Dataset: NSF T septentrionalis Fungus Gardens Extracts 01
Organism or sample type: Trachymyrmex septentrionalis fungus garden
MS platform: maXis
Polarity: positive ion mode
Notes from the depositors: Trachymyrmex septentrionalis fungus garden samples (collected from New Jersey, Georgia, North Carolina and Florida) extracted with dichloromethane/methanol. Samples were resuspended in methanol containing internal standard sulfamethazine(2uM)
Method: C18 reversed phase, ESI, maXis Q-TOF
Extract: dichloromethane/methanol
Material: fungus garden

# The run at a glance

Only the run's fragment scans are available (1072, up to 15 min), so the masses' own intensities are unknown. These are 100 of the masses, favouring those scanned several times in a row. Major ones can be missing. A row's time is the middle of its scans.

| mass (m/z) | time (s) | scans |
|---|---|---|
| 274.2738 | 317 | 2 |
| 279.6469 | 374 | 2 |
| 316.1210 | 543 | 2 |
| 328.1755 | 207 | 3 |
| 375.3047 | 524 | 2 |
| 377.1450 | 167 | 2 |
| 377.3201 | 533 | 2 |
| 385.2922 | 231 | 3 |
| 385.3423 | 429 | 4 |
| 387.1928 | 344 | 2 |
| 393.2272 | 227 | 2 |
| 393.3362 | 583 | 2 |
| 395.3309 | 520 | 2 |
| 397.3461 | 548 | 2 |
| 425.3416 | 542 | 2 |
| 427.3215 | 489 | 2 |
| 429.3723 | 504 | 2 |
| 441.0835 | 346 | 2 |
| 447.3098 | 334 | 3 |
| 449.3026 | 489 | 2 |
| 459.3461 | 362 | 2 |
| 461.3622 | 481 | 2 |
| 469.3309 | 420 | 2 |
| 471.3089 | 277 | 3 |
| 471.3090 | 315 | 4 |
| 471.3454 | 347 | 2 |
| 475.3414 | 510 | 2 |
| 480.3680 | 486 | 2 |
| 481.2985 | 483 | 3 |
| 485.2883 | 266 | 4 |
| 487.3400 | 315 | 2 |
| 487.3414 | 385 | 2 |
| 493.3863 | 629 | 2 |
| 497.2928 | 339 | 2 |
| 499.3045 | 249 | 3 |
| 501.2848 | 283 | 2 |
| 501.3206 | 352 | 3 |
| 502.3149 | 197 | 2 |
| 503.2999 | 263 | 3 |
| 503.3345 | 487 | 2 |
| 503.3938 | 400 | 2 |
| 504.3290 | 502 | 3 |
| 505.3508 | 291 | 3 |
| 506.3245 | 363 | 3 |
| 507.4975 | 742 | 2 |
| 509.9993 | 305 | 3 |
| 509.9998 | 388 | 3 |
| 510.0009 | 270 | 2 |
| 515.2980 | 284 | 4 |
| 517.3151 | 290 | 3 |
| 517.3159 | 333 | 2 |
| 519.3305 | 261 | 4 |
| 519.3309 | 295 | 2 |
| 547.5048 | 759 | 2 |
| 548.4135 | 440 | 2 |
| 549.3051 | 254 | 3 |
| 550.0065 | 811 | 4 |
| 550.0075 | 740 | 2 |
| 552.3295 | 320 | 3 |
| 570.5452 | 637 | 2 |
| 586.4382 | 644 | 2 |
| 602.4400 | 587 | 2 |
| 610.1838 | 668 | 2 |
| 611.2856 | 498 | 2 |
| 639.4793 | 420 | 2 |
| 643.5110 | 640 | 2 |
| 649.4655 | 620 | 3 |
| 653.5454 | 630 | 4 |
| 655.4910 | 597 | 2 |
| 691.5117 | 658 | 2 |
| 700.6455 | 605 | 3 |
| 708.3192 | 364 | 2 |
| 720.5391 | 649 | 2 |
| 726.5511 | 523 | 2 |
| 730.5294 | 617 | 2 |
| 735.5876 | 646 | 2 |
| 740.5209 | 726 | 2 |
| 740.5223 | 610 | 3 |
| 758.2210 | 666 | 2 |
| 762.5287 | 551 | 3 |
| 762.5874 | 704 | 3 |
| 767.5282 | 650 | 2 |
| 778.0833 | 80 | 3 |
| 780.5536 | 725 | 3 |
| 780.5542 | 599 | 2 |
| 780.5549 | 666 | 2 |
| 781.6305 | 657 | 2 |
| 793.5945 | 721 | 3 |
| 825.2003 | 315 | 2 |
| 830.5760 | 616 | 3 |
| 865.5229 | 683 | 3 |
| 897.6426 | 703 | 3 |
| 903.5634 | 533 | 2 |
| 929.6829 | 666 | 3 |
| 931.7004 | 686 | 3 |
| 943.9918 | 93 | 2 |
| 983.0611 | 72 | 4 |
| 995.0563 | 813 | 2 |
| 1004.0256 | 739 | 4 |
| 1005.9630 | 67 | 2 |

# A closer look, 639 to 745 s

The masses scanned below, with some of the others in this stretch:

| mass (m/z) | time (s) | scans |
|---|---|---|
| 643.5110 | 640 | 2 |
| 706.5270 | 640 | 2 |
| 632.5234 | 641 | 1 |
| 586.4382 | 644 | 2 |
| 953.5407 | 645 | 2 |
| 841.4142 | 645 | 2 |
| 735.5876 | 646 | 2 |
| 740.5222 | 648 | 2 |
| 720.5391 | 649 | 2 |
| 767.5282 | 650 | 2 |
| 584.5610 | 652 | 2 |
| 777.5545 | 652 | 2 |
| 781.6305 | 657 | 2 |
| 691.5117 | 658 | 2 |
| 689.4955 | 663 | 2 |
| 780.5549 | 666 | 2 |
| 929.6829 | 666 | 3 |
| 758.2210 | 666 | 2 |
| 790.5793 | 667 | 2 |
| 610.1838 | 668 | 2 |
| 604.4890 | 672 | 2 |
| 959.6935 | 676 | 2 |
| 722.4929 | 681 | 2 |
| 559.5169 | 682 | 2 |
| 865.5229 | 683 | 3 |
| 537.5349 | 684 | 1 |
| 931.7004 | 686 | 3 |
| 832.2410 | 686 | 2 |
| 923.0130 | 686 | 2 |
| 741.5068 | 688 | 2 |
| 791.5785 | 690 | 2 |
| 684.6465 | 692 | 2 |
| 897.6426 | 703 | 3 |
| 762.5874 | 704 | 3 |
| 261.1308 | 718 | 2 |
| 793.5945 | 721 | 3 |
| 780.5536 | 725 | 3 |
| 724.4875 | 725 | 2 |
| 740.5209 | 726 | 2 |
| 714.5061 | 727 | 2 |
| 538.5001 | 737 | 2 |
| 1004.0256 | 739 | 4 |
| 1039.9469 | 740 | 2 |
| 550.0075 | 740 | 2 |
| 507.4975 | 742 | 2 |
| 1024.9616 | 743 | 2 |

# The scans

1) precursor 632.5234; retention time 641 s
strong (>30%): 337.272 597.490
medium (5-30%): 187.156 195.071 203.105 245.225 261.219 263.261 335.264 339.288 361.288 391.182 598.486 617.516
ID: Likely formula C39H66O5 ([M+NH4]+, ion C39H70NO5+). (p = 0.98). Class: Glycerolipids.
Assigned peaks: 245.225 = C18H29+ | 337.272 = C21H37O3+ | 339.288 = C21H39O3+ | 597.490 = C39H65O4+

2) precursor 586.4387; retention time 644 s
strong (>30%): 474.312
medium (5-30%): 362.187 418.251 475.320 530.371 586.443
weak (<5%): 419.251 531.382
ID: Likely formula C36H60NO3P ([M+H]+, ion C36H61NO3P+). (p = 0.81). Class: Benzene and substituted derivatives.
Assigned peaks: 362.187 = C20H29NO3P+ | 418.251 = C24H37NO3P+ | 474.312 = C28H45NO3P+ | 475.320 = C28H46NO3P+• | 586.443 = C36H61NO3P+ (precursor)
Structure candidates for C36H60NO3P [M+H]+, most likely first: CCCCN(CCCC)P(=O)(Oc1ccc(C(C)(C)C)cc1C(C)(C)C)Oc1ccc(C(C)(C)C)cc1C(C)(C)C (in silico), p=0.11 | CC(C)(C)c1cc(C(C)(C)C)c(OP(N)(=O)Oc2c(C(C)(C)C)cc(C(C)(C)C)cc2C(C)(C)C)c(C(C)(C)C)c1 (in silico), p=0.03 | other, p=0.86

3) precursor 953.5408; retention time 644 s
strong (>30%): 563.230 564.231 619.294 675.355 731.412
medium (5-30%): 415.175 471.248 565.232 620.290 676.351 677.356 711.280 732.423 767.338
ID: Best ion formula, uncertain: C56H74N4NaO8+. Another ion of the same compound would help confirm this. (p = 0.51).
Assigned peaks: 620.290 = C39H39N3NaO3+ | 676.351 = C43H47N3NaO3+ | 711.280 = C40H40N4NaO7+ | 731.412 = C43H56N4NaO5+ | 767.338 = C44H48N4NaO7+

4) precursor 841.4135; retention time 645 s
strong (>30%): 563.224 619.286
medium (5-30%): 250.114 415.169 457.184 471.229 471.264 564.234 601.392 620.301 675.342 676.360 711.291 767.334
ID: Best ion formula, uncertain: C49H61O12+. A better scan would help confirm this.

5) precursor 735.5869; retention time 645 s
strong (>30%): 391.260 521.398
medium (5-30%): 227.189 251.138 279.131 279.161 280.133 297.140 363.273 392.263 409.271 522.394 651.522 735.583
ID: Best ion formula, uncertain: C43H79N2O7+. (p = 0.59).
Assigned peaks: 251.138 = C13H19N2O3+ | 363.273 = C19H39O6+ | 391.260 = C22H35N2O4+ | 409.271 = C22H37N2O5+ | 651.522 = C42H69NO4+• | 735.583 = C43H79N2O7+ (precursor)

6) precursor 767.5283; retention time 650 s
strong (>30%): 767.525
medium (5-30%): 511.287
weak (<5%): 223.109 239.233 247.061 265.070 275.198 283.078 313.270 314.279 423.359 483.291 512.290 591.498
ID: Best ion formula, uncertain: C41H76NaO11+. Another ion of the same compound would help confirm this.

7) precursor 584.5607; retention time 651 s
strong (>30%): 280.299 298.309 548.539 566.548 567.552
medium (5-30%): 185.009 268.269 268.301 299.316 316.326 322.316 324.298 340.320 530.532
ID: Likely formula C36H73NO4 ([M+H]+, ion C36H74NO4+). (p = 0.90).
Assigned peaks: 280.299 = C19H38N+ | 298.309 = C19H40NO+ | 340.320 = C21H42NO2+ | 530.532 = C36H68NO+ | 548.539 = C36H70NO2+ | 566.548 = C36H72NO3+

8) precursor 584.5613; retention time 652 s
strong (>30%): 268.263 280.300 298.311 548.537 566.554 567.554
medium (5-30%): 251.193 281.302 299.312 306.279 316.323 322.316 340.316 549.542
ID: Composition C36H74NO4+; not identified further. A better scan would help confirm this.

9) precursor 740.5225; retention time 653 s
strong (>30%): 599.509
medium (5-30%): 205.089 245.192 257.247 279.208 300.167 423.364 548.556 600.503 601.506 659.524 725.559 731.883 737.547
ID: Composition C41H75NO8P+; not identified further.

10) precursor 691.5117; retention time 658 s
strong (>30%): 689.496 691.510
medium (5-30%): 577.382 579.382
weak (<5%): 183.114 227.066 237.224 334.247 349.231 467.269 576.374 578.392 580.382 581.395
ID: Best ion formula, uncertain: C39H72NaO8+. Another ion of the same compound would help confirm this.

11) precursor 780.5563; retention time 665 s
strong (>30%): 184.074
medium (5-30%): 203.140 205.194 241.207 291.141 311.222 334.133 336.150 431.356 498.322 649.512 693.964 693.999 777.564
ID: Fragments are those of a phosphatidylcholine. Mass fits PC 36:5, C44H78NO8P, as [M+H]+.
Assigned peaks: 311.222 = C18H31O4+ | 334.133 = C18H23O4P+•

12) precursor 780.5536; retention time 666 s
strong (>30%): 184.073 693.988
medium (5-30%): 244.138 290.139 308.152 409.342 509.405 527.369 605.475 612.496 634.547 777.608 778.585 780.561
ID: Fragments are those of a phosphatidylcholine. Mass fits PC 36:5, C44H78NO8P, as [M+H]+.
Assigned peaks: 184.073 = C5H15NO4P+ | 290.139 = C16H20NO4+ | 409.342 = C22H50O4P+ | 527.369 = C26H56O8P+ | 780.561 = C44H79NO8P+ (precursor)

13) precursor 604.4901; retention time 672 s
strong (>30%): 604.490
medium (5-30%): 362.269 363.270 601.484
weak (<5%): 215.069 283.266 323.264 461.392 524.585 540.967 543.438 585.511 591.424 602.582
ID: Best ion formula, uncertain: C35H67NNaO5+. Another ion of the same compound would help confirm this.

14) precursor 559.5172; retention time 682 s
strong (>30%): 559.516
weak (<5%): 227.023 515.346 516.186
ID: Composition C34H68N2NaO2+; not identified further. Another ion of the same compound would help confirm this.

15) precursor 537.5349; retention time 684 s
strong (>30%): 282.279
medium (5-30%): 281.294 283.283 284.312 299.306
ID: [M+H]+ of C34H68N2O2; a weak lead is N-[2-(hexadecanoylamino)ethyl]hexadecanamide, CCCCCCCCCCCCCCCC(=O)NCCNC(=O)CCCCCCCCCCCCCCC or something close to it. (p = 0.59). Class: Fatty Acyls. A better scan would help confirm this.
Assigned peaks: 281.294 = C18H37N2+ | 282.279 = C18H36NO+ | 299.306 = C18H39N2O+

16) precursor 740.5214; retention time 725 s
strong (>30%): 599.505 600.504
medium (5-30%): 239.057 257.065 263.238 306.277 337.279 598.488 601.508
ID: Lipid: PE 36:4 (C41H74NO8P, [M+H]+).
Assigned peaks: 306.277 = C20H36NO+ | 599.505 = C39H67O4+

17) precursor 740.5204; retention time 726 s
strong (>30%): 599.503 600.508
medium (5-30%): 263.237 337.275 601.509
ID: [M+H]+ of PE 36:4, C41H74NO8P (rule-based lipid annotation).
Assigned peaks: 263.237 = C18H31O+ | 337.275 = C21H37O3+ | 599.503 = C39H67O4+

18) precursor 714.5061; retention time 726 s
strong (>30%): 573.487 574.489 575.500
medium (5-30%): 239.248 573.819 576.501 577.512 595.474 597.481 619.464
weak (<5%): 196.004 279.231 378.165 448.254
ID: PE 34:3, C39H72NO8P, [M+H]+; phosphatidylethanolamine by its class-specific fragments.
Assigned peaks: 279.231 = C18H31O2+ | 573.487 = C37H65O4+

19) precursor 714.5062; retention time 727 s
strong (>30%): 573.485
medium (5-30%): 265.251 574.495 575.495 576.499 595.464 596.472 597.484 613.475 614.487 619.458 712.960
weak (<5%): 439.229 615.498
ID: Fragments are those of a phosphatidylethanolamine. Mass fits PE 34:3, C39H72NO8P, as [M+H]+.
Assigned peaks: 573.485 = C37H65O4+ | 574.495 = C33H69NO4P+ | 614.487 = C35H69NO5P+ | 615.498 = C39H67O5+

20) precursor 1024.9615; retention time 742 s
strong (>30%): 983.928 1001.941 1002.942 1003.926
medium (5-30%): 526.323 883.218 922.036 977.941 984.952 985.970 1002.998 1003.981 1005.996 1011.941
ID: Best ion formula, uncertain: C67H126NO5+. Much of the strong signal is not assigned to this ion.

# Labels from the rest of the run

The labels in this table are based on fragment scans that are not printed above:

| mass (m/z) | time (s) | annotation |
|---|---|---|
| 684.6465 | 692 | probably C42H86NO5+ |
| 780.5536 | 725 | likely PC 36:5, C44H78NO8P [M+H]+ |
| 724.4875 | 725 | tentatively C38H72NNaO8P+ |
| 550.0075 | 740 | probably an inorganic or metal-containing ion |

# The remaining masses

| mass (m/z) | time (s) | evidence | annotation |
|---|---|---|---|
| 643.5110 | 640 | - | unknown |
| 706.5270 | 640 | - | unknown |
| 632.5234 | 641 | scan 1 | probably C39H66O5 [M+NH4]+ |
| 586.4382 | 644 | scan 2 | probably C36H60NO3P [M+H]+ |
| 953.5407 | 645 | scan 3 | tentatively C56H74N4NaO8+ |
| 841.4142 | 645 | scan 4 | tentatively C49H61O12+ |
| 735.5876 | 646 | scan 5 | tentatively C43H79N2O7+ |
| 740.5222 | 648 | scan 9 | probably C41H75NO8P+ |
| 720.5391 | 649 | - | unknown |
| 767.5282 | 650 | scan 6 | tentatively C41H76NaO11+ |
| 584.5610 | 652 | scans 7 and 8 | probably C36H73NO4 [M+H]+ |
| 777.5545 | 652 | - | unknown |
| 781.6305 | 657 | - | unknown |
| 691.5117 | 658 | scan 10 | tentatively C39H72NaO8+ |
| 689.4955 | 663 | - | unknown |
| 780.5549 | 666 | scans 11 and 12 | PC 36:5, C44H78NO8P [M+H]+ |
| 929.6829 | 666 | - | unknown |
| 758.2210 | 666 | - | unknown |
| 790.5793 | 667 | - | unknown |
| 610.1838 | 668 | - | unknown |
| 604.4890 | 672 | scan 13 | tentatively C35H67NNaO5+ |
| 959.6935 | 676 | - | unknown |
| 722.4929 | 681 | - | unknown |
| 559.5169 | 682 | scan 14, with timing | probably [M+Na]+ of the molecule that gives 537.5349 (tentatively N-[2-(hexadecanoylamino)ethyl]hexadecanamide or an isomer), usually a lab contaminant |
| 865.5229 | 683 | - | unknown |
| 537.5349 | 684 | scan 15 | tentatively N-[2-(hexadecanoylamino)ethyl]hexadecanamide or an isomer, C34H68N2O2 [M+H]+, usually a lab contaminant |
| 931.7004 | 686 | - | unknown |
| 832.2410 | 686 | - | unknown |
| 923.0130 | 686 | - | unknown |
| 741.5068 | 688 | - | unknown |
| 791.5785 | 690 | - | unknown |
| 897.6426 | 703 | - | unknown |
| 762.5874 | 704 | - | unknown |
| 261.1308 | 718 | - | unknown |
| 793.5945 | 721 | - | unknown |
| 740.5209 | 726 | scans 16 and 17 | PE 36:4, C41H74NO8P [M+H]+ |
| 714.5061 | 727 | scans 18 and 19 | PE 34:3, C39H72NO8P [M+H]+ |
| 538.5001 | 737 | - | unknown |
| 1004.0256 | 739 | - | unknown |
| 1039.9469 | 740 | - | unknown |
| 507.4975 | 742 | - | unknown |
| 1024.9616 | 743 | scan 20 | tentatively C67H126NO5+ (the spectrum may be mixed) |

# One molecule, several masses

- At 684 s, 2 masses probably come from one molecule, tentatively N-[2-(hexadecanoylamino)ethyl]hexadecanamide or an isomer (C34H68N2O2), usually a lab contaminant: 537.5349 [M+H]+ and 559.5169 [M+Na]+.